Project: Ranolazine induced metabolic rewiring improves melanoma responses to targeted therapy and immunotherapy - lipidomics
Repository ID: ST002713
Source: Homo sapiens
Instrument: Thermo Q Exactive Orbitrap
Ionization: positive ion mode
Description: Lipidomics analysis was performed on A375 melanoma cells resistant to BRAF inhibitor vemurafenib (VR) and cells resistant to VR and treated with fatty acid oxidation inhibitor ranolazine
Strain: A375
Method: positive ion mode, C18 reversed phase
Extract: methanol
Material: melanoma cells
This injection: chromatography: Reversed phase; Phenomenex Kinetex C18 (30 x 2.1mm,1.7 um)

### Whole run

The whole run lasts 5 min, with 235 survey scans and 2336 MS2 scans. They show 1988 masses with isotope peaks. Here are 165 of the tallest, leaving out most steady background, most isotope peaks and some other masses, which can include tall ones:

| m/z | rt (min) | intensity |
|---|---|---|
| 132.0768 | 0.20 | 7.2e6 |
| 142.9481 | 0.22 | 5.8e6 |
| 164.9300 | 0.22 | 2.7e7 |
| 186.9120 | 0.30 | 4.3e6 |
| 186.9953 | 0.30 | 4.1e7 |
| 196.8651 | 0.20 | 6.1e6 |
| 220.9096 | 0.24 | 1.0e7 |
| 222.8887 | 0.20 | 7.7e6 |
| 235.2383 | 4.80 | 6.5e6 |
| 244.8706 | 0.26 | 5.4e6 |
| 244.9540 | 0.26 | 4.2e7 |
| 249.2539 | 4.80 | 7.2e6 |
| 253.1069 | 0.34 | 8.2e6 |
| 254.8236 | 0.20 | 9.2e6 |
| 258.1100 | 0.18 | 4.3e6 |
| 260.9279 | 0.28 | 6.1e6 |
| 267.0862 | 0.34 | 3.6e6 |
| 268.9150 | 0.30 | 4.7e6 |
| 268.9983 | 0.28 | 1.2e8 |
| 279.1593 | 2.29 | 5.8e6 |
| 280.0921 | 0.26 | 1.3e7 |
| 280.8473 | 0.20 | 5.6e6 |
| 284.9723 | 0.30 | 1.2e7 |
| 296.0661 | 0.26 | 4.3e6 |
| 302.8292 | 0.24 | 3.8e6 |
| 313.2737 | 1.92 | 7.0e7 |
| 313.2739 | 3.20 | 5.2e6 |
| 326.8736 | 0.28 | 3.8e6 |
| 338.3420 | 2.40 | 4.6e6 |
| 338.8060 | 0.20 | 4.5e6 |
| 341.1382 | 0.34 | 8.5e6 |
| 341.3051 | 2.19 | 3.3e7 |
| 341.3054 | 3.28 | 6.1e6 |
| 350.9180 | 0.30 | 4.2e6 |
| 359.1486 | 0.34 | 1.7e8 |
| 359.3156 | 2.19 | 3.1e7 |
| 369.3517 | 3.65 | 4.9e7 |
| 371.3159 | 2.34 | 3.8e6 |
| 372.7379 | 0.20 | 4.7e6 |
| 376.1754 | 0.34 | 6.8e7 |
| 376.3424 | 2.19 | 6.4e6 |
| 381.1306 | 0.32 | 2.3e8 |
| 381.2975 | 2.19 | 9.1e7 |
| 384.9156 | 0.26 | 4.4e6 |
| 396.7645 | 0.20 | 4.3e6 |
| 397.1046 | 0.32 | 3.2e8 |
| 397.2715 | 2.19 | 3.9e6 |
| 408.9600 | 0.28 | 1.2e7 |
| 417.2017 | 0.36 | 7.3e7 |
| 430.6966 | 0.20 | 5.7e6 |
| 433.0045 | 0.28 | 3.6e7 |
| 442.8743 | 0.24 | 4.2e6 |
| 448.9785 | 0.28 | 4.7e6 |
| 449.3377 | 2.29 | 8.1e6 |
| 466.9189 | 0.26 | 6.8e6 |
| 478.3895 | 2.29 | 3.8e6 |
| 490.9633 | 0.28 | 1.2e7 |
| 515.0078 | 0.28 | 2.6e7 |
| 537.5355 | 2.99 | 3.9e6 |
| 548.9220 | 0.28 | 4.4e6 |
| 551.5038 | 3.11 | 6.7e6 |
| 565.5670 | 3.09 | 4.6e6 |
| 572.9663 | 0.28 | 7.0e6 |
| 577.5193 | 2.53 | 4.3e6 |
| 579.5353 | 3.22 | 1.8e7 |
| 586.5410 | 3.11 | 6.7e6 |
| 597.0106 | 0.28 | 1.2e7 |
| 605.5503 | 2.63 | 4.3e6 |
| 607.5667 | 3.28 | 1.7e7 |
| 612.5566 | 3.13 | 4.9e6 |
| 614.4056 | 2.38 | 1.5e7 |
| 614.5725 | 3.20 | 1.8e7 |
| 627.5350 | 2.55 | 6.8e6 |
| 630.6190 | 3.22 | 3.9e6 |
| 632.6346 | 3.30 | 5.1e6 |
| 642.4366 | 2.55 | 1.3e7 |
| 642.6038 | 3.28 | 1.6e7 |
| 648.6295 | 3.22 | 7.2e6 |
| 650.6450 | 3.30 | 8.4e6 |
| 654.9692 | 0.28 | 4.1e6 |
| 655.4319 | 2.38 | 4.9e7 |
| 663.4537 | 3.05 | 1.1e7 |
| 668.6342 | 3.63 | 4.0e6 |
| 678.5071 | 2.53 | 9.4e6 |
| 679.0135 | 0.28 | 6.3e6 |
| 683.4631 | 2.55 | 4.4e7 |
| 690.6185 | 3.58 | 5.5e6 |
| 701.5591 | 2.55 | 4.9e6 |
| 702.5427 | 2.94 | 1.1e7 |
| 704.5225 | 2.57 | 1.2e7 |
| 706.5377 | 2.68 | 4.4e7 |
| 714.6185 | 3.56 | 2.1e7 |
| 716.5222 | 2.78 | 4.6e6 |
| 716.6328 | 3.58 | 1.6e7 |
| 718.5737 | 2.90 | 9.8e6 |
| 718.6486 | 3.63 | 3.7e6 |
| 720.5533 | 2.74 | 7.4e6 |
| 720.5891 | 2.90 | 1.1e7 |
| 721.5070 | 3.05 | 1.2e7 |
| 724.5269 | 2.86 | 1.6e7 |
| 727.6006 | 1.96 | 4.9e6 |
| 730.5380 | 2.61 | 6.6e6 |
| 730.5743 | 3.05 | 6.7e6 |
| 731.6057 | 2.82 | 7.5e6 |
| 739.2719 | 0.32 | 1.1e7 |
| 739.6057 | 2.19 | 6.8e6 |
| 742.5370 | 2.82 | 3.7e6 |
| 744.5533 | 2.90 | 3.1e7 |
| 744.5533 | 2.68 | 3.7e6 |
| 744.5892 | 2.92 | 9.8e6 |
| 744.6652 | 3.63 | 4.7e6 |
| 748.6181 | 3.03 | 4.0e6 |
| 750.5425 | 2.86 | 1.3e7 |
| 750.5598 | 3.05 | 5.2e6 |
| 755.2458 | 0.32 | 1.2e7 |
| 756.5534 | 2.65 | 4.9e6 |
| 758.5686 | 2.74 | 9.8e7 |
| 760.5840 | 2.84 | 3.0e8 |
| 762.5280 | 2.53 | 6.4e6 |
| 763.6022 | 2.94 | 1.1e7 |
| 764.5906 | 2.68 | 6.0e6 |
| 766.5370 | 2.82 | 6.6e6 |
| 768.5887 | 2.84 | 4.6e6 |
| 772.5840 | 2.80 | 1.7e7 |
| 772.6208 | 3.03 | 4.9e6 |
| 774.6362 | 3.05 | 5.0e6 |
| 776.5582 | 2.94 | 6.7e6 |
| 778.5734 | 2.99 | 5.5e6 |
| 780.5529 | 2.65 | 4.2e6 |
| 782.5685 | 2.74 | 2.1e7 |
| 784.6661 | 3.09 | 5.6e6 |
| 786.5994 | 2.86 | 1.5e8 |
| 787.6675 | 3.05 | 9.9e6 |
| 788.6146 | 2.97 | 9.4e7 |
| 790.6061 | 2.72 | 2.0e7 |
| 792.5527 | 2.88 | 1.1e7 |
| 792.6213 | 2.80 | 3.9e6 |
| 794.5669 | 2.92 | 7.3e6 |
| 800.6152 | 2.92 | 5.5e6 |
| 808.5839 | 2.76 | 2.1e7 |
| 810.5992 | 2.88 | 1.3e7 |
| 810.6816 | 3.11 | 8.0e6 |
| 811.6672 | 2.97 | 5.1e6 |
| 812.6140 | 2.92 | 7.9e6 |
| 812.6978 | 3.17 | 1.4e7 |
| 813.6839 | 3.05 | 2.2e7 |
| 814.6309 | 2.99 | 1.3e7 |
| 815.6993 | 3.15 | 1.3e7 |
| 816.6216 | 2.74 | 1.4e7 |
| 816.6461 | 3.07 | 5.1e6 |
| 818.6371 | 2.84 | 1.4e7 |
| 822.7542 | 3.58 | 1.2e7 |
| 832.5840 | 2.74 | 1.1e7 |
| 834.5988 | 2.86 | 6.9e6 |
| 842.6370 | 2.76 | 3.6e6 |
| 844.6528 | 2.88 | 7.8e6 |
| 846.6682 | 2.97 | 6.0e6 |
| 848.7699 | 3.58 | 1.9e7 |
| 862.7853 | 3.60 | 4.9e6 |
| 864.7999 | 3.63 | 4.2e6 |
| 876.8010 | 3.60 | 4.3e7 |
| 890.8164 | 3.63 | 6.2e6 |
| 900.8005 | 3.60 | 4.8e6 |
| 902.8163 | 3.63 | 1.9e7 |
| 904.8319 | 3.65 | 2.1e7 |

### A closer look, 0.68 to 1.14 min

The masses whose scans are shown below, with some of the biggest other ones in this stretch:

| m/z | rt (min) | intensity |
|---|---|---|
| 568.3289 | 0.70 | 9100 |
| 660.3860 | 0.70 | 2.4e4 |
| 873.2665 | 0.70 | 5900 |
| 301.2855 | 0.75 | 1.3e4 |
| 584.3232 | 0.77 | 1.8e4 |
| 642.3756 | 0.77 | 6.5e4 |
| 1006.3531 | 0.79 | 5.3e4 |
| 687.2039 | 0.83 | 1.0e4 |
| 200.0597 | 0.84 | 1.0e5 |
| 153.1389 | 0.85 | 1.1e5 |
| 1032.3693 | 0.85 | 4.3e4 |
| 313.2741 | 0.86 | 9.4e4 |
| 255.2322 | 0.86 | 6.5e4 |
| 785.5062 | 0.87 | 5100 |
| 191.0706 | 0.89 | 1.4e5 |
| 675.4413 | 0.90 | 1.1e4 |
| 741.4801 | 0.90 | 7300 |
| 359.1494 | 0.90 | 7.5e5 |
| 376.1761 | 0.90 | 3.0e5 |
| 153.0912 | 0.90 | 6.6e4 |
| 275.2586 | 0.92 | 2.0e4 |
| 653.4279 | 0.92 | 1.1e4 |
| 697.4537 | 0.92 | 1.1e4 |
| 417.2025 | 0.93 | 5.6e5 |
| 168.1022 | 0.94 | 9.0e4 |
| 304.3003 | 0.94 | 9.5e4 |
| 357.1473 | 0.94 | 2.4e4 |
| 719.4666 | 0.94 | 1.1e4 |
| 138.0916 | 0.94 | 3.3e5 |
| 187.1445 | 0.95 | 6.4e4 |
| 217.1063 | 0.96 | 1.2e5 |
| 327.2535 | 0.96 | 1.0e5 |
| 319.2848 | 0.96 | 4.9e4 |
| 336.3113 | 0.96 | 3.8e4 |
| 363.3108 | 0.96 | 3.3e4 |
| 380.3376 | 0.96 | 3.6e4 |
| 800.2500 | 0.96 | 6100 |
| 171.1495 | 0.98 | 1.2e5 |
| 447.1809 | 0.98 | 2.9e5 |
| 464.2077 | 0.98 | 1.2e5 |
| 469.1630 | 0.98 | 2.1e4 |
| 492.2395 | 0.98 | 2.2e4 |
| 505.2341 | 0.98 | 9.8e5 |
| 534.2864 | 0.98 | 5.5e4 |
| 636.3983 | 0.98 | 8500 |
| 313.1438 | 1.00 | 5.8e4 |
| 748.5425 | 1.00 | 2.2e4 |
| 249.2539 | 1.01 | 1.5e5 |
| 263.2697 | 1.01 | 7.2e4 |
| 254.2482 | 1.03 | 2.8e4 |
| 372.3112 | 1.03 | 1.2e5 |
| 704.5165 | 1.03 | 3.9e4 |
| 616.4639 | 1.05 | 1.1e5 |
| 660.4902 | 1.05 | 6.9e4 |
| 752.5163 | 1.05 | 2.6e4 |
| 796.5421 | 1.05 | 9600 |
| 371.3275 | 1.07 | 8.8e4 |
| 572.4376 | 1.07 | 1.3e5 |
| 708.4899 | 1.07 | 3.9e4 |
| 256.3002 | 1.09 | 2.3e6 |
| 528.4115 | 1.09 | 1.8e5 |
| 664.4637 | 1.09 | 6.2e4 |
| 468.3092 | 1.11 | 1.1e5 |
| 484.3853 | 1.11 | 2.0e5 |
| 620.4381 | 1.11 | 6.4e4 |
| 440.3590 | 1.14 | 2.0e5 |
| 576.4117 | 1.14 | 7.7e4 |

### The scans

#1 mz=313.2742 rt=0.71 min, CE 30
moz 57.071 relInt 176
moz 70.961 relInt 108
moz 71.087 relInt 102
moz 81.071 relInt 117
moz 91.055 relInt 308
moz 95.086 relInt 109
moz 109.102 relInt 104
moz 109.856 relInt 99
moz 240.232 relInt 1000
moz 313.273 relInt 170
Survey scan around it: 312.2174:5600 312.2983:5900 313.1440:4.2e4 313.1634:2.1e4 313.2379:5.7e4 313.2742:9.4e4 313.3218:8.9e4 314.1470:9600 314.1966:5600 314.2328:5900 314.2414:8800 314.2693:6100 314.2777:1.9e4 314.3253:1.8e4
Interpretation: Ion formula probably C19H37O3+. Much of the strong signal is not assigned to this ion. The spectrum may be mixed.

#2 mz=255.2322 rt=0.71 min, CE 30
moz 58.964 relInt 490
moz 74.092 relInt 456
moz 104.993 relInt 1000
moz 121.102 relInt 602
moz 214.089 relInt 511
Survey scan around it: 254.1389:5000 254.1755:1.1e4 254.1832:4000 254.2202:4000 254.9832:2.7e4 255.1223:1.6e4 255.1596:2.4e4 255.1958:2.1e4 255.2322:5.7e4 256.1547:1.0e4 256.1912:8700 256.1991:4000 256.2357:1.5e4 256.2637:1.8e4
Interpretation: Ion formula probably C16H31O2+. Much of the strong signal is not assigned to this ion. The spectrum may be mixed.

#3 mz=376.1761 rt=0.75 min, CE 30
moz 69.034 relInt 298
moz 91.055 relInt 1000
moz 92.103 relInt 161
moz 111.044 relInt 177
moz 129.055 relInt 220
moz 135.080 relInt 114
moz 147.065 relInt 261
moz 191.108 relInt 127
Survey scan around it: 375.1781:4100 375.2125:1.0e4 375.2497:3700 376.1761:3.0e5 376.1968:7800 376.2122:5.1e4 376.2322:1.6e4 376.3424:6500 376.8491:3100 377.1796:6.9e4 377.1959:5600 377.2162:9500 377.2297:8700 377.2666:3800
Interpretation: C20H26NO6+; most likely C20H22O6 as [M+NH4]+. No structure assigned.
Peak formulas, by exact mass:
- 69.034 = C4H5O+
- 91.055 = C7H7+
- 111.044 = C6H7O2+
- 129.055 = C6H9O3+
- 135.080 = C9H11O+
- 147.065 = C6H11O4+
- 191.108 = C12H15O2+
Ranked candidates for C20H22O6 [M+NH4]+:
- OCC(O)C1OC(c2ccccc2)OC2COC(c3ccccc3)OC21: 0.15
- OCC1OC(c2ccccc2)OC2C(CO)OC(c3ccccc3)OC12: 0.09
- OCC1OC(c2ccccc2)OCC(O)C2OC(c3ccccc3)OC12: 0.06
- OC1COC(c2ccccc2)OCC2OC(c3ccccc3)OC2C1O: 0.05
- OC1COC(c2ccccc2)OC(C2COC(c3ccccc3)O2)C1O: 0.05
- other: 0.60

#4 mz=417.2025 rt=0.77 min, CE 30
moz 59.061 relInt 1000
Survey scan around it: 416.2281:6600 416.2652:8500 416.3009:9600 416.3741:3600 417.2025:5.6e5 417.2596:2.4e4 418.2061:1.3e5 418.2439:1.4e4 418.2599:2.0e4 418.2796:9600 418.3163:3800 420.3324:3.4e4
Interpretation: The ion is C22H29N2O6+. This ion alone may not settle the call.
Peak formulas, by exact mass:
- 59.061 = C2H7N2+

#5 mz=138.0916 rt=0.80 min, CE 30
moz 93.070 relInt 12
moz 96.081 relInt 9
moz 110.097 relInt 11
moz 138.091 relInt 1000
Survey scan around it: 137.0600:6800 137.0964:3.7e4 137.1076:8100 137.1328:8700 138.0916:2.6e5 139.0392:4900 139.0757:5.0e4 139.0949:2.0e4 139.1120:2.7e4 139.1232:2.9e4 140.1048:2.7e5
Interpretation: The ion is C8H12NO+.
Peak formulas, by exact mass:
- 93.070 = C7H9+ (loss of CH3NO)
- 96.081 = C6H10N+ (loss of C2H2O)
- 110.097 = C7H12N+ (loss of CO)
- 138.091 = precursor

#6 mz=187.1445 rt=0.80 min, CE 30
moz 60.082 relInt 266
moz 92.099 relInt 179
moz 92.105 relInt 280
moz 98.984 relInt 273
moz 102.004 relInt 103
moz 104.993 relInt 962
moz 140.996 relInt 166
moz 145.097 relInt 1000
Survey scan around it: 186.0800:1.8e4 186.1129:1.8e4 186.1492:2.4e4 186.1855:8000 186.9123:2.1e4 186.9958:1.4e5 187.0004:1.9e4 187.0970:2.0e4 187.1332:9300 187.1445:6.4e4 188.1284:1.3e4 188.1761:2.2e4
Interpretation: The ion is C9H19N2O2+. This ion alone may not settle the call. Much of the strong signal is not assigned to this ion. The spectrum may be mixed.

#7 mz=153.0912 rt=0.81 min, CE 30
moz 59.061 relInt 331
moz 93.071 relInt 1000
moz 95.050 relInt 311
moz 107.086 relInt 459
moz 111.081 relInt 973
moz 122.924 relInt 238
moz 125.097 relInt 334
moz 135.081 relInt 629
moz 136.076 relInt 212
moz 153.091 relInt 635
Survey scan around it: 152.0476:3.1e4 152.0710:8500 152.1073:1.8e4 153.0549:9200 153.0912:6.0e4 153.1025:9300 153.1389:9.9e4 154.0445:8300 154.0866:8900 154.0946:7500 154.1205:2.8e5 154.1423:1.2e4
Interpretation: The ion is C9H13O2+.
Peak formulas, by exact mass:
- 93.071 = C7H9+ (loss of C2H4O2)
- 95.050 = C6H7O+ (loss of C3H6O)
- 107.086 = C8H11+ (loss of CH2O2)
- 111.081 = C7H11O+ (loss of C2H2O)
- 125.097 = C8H13O+ (loss of CO)
- 135.081 = C9H11O+ (loss of H2O)
- 153.091 = precursor

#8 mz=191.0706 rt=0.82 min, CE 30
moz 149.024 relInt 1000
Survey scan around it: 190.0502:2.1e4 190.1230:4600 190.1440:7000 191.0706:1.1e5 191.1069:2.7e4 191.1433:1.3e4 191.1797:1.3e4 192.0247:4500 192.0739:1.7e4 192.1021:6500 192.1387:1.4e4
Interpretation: The ion is C11H11O3+.
Peak formulas, by exact mass:
- 149.024 = C8H5O3+ (loss of C3H6)

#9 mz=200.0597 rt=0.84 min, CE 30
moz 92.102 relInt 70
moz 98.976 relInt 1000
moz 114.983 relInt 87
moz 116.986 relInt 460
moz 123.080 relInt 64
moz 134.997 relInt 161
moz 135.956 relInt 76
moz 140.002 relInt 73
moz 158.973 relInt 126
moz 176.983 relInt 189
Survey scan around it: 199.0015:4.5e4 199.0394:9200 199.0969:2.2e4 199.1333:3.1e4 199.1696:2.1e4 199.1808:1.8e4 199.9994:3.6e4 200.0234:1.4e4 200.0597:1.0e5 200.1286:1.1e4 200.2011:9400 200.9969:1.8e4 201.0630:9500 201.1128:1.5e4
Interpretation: Probably not a sample metabolite as such: calcium adduct ion, CaC7H14NO3+. The spectrum may be mixed.

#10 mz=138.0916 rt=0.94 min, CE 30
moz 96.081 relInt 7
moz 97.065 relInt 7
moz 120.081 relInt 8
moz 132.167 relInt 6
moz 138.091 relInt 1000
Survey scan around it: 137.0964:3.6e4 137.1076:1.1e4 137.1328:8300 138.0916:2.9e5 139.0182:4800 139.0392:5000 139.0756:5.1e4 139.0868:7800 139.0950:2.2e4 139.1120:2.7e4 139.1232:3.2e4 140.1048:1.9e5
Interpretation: The ion is C8H12NO+.
Peak formulas, by exact mass:
- 96.081 = C6H10N+ (loss of C2H2O)
- 97.065 = C6H9O+ (loss of C2H3N)
- 120.081 = C8H10N+ (loss of H2O)
- 138.091 = precursor

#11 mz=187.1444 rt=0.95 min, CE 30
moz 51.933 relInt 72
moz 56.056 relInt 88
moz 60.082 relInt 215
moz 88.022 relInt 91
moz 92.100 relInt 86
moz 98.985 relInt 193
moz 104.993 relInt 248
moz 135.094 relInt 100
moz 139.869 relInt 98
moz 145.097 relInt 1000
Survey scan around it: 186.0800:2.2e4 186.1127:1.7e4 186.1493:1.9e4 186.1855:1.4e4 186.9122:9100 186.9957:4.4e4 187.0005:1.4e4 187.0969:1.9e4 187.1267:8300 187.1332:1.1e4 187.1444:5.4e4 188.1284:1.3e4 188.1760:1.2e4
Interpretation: The ion is C9H19N2O2+. This ion alone may not settle the call.
Peak formulas, by exact mass:
- 60.082 = C3H10N+
- 145.097 = C6H13N2O2+ (loss of C3H6)

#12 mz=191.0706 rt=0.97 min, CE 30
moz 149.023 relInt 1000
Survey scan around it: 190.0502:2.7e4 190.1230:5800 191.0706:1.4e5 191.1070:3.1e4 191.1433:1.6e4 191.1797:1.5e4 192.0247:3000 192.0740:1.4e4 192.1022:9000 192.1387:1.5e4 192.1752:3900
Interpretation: The ion is C11H11O3+.
Peak formulas, by exact mass:
- 149.023 = C8H5O3+ (loss of C3H6)

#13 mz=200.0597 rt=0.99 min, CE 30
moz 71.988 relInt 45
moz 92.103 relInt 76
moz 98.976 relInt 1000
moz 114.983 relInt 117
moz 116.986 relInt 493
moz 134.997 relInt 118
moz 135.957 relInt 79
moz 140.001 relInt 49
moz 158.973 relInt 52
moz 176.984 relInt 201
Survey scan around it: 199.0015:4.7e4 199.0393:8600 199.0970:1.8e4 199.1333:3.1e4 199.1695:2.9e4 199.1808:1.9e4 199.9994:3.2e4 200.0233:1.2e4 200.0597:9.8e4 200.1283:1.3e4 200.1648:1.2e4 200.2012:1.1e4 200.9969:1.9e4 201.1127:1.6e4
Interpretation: Probably not a sample metabolite as such: calcium adduct ion, CaC7H14NO3+. The spectrum may be mixed.

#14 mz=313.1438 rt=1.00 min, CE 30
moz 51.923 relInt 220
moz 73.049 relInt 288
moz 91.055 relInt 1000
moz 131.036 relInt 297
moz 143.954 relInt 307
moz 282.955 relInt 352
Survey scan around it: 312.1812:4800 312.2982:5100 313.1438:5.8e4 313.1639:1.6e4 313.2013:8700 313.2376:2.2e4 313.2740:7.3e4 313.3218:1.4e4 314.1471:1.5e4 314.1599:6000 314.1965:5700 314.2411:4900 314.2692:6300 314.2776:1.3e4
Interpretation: C19H21O4+; most likely C19H20O4 as [M+H]+. No structure assigned. The spectrum may be mixed.

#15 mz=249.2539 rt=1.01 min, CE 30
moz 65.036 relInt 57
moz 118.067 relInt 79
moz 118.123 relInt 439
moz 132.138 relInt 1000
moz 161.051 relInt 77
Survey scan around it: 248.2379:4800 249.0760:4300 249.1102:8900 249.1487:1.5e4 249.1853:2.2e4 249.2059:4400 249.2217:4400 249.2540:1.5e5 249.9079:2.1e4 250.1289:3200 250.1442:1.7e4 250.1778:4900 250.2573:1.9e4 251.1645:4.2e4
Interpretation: Low-mass fragments fit 132.138 C7H18NO+, 118.123 C6H16NO+. No formula scored well. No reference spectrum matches.

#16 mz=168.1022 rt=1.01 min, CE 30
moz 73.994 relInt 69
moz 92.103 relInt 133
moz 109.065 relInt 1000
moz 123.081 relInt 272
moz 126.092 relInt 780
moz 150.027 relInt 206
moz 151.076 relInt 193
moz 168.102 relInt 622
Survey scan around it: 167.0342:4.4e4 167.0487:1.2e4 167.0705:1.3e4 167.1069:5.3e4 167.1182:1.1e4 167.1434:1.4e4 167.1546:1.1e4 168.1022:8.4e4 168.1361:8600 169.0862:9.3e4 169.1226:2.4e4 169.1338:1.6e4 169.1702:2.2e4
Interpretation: C9H14NO2+; most likely C9H13NO2 as [M+H]+. No structure assigned.
Peak formulas, by exact mass:
- 109.065 = C7H9O+ (loss of C2H5NO)
- 123.081 = C8H11O+ (loss of CH3NO)
- 126.092 = C7H12NO+ (loss of C2H2O)
- 151.076 = C9H11O2+ (loss of NH3)
- 168.102 = precursor
Ranked candidates:
- Azaspirodecanedione, O=C1CC2(CCCC2)CC(=O)N1 as [M+H]+: 0.48
- p-Tolyl acetate, CC(=O)Oc1ccc(C)cc1 as [M+NH4]+: 0.12
- o-Tolyl acetate, CC(=O)Oc1ccccc1C as [M+NH4]+: 0.04
- other: 0.36

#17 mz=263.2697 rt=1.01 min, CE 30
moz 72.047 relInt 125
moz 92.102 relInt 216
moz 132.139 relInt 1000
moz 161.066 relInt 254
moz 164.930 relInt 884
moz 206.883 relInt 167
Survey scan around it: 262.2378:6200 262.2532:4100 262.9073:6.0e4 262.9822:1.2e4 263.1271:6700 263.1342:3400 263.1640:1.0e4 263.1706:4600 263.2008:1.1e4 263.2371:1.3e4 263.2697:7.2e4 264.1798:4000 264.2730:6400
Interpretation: Ion formula probably C14H35N2O2+. This scan alone may not settle the call. Much of the strong signal is not assigned to this ion. The spectrum may be mixed.

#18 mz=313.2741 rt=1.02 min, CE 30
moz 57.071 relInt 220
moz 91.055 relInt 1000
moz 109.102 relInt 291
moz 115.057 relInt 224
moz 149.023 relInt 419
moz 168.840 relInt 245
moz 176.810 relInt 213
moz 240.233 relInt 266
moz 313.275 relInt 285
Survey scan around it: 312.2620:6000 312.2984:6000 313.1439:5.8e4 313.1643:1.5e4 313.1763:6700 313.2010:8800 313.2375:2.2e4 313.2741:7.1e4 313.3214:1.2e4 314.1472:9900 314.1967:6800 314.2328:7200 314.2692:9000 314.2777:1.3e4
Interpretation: Ion formula probably C19H37O3+. The spectrum may be mixed.
Peak formulas, by exact mass:
- 57.071 = C4H9+
- 91.055 = C7H7+
- 109.102 = C8H13+
- 313.275 = precursor
Ranked candidates for C19H36O3 [M+H]+:
- 1-cyclohexyl-2,6-diethoxy-1-(ethoxymethyl)cyclohexane, CCOCC1(C2CCCCC2)C(OCC)CCCC1OCC: 0.20
- Methyl-11-Ketostearat, CCCCCCCC(=O)CCCCCCCCCC(=O)OC: 0.07
- Methyl 9-oxooctadecanoate, CCCCCCCCCC(=O)CCCCCCCC(=O)OC: 0.04
- other: 0.69

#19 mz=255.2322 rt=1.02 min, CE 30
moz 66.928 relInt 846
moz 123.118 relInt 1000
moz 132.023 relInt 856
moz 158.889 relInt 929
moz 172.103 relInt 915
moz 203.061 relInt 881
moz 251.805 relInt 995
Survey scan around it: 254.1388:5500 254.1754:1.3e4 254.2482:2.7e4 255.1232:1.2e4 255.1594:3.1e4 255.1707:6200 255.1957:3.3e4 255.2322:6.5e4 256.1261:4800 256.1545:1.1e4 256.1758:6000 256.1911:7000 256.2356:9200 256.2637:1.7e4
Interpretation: Ion formula probably C16H31O2+. This scan alone may not settle the call. Much of the strong signal is not assigned to this ion. The spectrum may be mixed.

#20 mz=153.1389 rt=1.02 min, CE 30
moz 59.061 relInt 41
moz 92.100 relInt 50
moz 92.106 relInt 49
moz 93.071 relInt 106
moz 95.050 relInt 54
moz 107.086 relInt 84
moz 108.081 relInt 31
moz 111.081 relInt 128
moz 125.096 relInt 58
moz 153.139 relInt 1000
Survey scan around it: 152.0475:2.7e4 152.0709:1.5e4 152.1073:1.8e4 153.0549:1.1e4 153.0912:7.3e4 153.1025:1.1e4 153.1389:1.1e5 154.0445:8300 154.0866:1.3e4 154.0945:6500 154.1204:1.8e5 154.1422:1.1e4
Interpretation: Ion formula probably C9H17N2+. This scan alone may not settle the call. The spectrum may be mixed.

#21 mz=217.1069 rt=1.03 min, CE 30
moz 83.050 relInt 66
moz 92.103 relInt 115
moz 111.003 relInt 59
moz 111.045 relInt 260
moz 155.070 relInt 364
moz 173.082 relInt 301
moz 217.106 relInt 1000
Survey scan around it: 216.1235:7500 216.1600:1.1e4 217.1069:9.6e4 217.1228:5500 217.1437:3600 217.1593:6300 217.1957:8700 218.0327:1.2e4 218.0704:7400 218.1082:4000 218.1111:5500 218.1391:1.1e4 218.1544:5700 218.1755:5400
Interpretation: Low-mass fragments fit 111.045 C6H7O2+, 83.050 C5H7O+. No formula scored well. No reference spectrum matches.

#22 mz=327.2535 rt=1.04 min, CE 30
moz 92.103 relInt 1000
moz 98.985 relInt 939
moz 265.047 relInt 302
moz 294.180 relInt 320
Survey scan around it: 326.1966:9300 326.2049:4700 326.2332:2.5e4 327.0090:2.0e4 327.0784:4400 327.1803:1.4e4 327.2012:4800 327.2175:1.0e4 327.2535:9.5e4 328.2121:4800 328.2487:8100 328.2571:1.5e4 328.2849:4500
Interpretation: Ion formula probably C19H35O4+. This scan alone may not settle the call. Much of the strong signal is not assigned to this ion.

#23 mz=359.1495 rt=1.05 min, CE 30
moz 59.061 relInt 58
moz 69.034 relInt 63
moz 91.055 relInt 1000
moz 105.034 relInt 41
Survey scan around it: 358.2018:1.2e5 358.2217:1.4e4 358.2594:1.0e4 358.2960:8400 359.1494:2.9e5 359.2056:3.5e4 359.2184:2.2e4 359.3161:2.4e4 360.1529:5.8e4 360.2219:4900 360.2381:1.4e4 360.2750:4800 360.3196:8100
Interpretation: C20H23O6+; most likely C20H22O6 as [M+H]+. No structure assigned.
Peak formulas, by exact mass:
- 69.034 = C4H5O+
- 91.055 = C7H7+
- 105.034 = C7H5O+

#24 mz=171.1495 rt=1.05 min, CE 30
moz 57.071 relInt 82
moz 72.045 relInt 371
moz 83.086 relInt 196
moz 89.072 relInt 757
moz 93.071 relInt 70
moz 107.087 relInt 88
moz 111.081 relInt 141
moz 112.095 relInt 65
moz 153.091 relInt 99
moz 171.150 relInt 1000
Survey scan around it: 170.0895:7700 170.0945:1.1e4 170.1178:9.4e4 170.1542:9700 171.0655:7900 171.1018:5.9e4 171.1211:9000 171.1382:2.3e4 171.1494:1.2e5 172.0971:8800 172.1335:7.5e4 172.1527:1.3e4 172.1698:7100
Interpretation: [M+H]+ of C9H18N2O; best candidate, uncertain: 3-Cyclohexyl-1,1-dimethylurea, CN(C)C(=O)NC1CCCCC1.
Peak formulas, by exact mass:
- 57.071 = C4H9+
- 72.045 = C3H6NO+ (loss of C6H13N)
- 83.086 = C6H11+ (loss of C3H8N2O)
- 89.072 = C3H9N2O+ (loss of C6H10)
- 93.071 = C7H9+
- 107.087 = C8H11+
- 111.081 = C7H11O+ (loss of C2H8N2)
- 171.150 = precursor
Ranked candidates for C9H18N2O [M+H]+:
- 3-Cyclohexyl-1,1-dimethylurea, CN(C)C(=O)NC1CCCCC1: 0.64
- other: 0.36

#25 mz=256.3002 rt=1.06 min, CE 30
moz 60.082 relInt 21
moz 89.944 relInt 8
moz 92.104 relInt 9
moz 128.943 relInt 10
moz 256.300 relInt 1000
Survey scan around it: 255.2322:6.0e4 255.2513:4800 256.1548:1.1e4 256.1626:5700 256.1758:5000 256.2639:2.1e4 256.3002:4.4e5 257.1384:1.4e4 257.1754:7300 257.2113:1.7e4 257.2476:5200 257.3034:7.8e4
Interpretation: The ion is C17H38N+.

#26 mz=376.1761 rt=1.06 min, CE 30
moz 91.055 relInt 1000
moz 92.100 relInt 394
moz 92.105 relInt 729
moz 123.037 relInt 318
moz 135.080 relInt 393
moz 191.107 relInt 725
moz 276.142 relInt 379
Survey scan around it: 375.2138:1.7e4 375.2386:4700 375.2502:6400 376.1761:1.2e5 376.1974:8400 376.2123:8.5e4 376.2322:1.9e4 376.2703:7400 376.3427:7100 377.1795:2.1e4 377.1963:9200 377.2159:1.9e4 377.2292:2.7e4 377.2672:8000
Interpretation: C20H26NO6+; most likely C20H22O6 as [M+NH4]+. No structure assigned. This scan alone may not settle the call. The spectrum may be mixed.
Peak formulas, by exact mass:
- 91.055 = C7H7+
- 135.080 = C9H11O+
- 191.107 = C12H15O2+
Ranked candidates for C20H22O6 [M+NH4]+:
- OCC(O)C1OC(c2ccccc2)OC2COC(c3ccccc3)OC21: 0.14
- OCC1OC(c2ccccc2)OC2C(CO)OC(c3ccccc3)OC12: 0.08
- OCC1OC(c2ccccc2)OCC(O)C2OC(c3ccccc3)OC12: 0.05
- OC1COC(c2ccccc2)OCC2OC(c3ccccc3)OC2C1O: 0.05
- OC1COC(c2ccccc2)OC(C2COC(c3ccccc3)O2)C1O: 0.05
- other: 0.63

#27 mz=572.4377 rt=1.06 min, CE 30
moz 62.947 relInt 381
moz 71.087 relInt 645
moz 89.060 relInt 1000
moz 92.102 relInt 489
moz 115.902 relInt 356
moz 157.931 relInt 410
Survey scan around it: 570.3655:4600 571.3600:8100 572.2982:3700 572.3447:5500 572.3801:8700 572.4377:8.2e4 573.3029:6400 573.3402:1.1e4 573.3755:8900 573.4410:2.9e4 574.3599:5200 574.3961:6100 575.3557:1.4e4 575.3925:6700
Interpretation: Ion formula probably C28H62NO10+.
Peak formulas, by exact mass:
- 71.087 = C5H11+
- 89.060 = C4H9O2+
Ranked candidates for C28H58O10 [M+NH4]+:
- CCCCCCCCCCOCCOCCOCCOCCOCCOCCOCCOCCOCCO: 0.42
- other: 0.58

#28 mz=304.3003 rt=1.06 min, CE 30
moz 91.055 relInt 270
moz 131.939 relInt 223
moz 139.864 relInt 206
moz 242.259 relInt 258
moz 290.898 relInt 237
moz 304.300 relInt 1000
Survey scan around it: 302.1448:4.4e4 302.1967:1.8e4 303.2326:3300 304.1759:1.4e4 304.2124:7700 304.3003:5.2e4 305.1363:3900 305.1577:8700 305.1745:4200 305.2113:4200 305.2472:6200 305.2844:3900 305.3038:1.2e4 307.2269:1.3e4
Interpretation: Ion formula probably C21H38N+.

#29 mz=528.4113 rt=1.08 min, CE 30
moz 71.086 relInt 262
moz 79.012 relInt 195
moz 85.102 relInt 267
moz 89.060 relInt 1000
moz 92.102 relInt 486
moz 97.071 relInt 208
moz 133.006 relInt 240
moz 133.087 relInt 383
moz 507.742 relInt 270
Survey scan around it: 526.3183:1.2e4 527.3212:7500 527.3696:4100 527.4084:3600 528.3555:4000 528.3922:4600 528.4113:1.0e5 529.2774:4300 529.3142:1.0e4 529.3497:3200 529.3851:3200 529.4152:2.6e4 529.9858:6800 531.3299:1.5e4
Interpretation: C26H58NO9+; most likely C26H54O9 as [M+NH4]+. No structure assigned.
Peak formulas, by exact mass:
- 71.086 = C5H11+
- 85.102 = C6H13+
- 89.060 = C4H9O2+
- 133.087 = C6H13O3+
Ranked candidates for C26H54O9 [M+NH4]+:
- CCCCCCCCCCOCCOCCOCCOCCOCCOCCOCCOCCO: 0.51
- other: 0.49

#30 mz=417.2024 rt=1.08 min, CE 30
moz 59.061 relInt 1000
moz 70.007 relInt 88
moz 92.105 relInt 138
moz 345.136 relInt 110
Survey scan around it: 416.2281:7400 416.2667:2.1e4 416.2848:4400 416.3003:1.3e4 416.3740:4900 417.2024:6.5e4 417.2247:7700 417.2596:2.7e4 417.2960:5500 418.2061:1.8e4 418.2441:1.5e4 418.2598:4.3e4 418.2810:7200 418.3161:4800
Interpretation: Ion formula probably C22H29N2O6+. This ion alone may not settle the call.
Peak formulas, by exact mass:
- 59.061 = C2H7N2+
- 345.136 = C19H21O6+ (loss of C3H8N2)

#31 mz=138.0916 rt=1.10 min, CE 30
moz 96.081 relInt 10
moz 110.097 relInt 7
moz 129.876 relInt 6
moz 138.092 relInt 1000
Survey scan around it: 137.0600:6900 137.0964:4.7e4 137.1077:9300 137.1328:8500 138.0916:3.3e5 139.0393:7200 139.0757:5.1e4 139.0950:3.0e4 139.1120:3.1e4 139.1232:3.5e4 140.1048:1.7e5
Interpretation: The ion is C8H12NO+.
Peak formulas, by exact mass:
- 96.081 = C6H10N+ (loss of C2H2O)
- 110.097 = C7H12N+ (loss of CO)
- 138.092 = precursor
Ranked candidates for C8H11NO [M+H]+:
- 4,5-dimethyl-1,3-dihydroazepin-2-one, CC1=C(C)CC(=O)NC=C1: 0.06
- N-cyclohexa-1,5-dien-1-yl-N-methylformamide, CN(C=O)C1=CCCC=C1: 0.03
- 6-prop-2-enyl-3,4-dihydro-1H-pyridin-2-one, C=CCC1=CCCC(=O)N1: 0.03
- other: 0.88

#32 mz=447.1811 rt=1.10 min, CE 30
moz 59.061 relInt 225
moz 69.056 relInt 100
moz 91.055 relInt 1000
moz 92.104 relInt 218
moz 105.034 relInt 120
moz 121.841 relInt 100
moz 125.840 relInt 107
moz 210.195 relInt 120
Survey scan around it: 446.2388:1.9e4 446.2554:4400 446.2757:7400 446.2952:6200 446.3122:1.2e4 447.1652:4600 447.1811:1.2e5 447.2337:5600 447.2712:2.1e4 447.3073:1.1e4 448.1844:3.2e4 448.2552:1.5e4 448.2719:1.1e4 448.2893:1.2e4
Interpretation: Low-mass fragments fit 91.055 C7H7+, 59.061 C2H7N2+. Often a marker: 91.055 (benzyl or tropylium); isomers are possible. No formula scored well. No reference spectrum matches.

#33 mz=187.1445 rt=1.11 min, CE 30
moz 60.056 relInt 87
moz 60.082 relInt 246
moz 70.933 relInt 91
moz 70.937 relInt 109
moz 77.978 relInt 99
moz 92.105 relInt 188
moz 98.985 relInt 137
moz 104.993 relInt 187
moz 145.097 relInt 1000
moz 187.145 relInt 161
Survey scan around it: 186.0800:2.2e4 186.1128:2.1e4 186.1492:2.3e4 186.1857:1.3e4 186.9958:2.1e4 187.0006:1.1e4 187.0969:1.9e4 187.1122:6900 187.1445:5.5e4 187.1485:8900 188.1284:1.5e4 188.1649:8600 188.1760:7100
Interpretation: Ion formula probably C9H19N2O2+. This scan alone may not settle the call. The spectrum may be mixed.
Peak formulas, by exact mass:
- 60.082 = C3H10N+
- 145.097 = C6H13N2O2+ (loss of C3H6)
- 187.145 = precursor

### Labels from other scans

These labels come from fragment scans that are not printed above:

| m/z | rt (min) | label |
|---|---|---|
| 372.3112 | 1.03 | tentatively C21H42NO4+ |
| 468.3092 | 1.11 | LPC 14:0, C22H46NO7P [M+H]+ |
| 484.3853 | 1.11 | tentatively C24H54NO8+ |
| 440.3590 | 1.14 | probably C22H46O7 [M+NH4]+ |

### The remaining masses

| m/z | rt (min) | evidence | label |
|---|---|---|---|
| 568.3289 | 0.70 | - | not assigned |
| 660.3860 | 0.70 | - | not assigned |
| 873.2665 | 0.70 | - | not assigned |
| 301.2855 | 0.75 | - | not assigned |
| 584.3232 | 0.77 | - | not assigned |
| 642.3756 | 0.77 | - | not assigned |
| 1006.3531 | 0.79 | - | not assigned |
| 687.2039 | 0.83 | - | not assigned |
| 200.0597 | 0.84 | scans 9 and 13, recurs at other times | probably a calcium adduct ion (perhaps background, or a peak's tail) |
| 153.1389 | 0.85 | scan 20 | tentatively C9H17N2+ (the spectrum may be mixed) |
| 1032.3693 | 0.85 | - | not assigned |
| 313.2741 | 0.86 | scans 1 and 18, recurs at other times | tentatively C19H37O3+ (the spectrum may be mixed) (perhaps background, or a peak's tail) |
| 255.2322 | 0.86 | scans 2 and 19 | tentatively C16H31O2+ (the spectrum may be mixed) |
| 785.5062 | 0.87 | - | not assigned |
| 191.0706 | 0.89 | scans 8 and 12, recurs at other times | C11H11O3+ (perhaps background, or a peak's tail) |
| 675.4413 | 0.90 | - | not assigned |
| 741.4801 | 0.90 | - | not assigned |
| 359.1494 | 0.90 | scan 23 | probably C20H22O6 [M+H]+ |
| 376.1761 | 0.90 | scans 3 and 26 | probably C20H22O6 [M+NH4]+ |
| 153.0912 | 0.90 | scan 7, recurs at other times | C9H13O2+ (perhaps background, or a peak's tail) |
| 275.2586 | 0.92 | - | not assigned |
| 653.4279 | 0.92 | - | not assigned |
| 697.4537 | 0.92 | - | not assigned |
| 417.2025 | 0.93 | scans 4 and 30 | probably C22H29N2O6+ |
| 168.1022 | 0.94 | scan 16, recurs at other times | probably C9H13NO2 [M+H]+ (perhaps background, or a peak's tail) |
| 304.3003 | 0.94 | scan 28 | tentatively C21H38N+ |
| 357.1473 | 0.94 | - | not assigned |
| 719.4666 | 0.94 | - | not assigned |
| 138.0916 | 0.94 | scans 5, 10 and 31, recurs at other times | C8H12NO+ (perhaps background, or a peak's tail) |
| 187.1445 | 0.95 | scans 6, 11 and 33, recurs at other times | probably C9H19N2O2+ (the spectrum may be mixed) (perhaps background, or a peak's tail) |
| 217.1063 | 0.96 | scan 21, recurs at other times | not assigned (perhaps background, or a peak's tail) |
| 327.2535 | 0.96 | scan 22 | tentatively C19H35O4+ (the spectrum may be mixed) |
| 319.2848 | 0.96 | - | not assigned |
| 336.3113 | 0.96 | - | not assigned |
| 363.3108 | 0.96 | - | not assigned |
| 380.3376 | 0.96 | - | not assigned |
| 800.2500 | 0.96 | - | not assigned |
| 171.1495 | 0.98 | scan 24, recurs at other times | tentatively 3-Cyclohexyl-1,1-dimethylurea, C9H18N2O [M+H]+ (perhaps background, or a peak's tail) |
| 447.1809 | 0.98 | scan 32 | not assigned |
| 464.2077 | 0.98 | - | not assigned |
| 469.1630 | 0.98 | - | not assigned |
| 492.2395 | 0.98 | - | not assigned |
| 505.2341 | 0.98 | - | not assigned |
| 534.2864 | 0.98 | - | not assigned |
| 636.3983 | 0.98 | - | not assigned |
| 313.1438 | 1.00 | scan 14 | probably C19H20O4 [M+H]+ (the spectrum may be mixed) |
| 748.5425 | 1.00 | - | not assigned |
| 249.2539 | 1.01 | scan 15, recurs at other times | not assigned (perhaps background, or a peak's tail) |
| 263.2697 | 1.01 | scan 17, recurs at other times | tentatively C14H35N2O2+ (the spectrum may be mixed) (perhaps background, or a peak's tail) |
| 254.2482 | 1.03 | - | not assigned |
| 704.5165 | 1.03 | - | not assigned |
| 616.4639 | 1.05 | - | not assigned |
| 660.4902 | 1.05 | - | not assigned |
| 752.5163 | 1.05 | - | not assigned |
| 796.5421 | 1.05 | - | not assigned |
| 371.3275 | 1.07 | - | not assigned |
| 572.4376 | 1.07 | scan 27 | tentatively C28H62NO10+ |
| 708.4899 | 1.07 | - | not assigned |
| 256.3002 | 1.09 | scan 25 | probably C17H38N+ |
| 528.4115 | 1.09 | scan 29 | probably C26H54O9 [M+NH4]+ |
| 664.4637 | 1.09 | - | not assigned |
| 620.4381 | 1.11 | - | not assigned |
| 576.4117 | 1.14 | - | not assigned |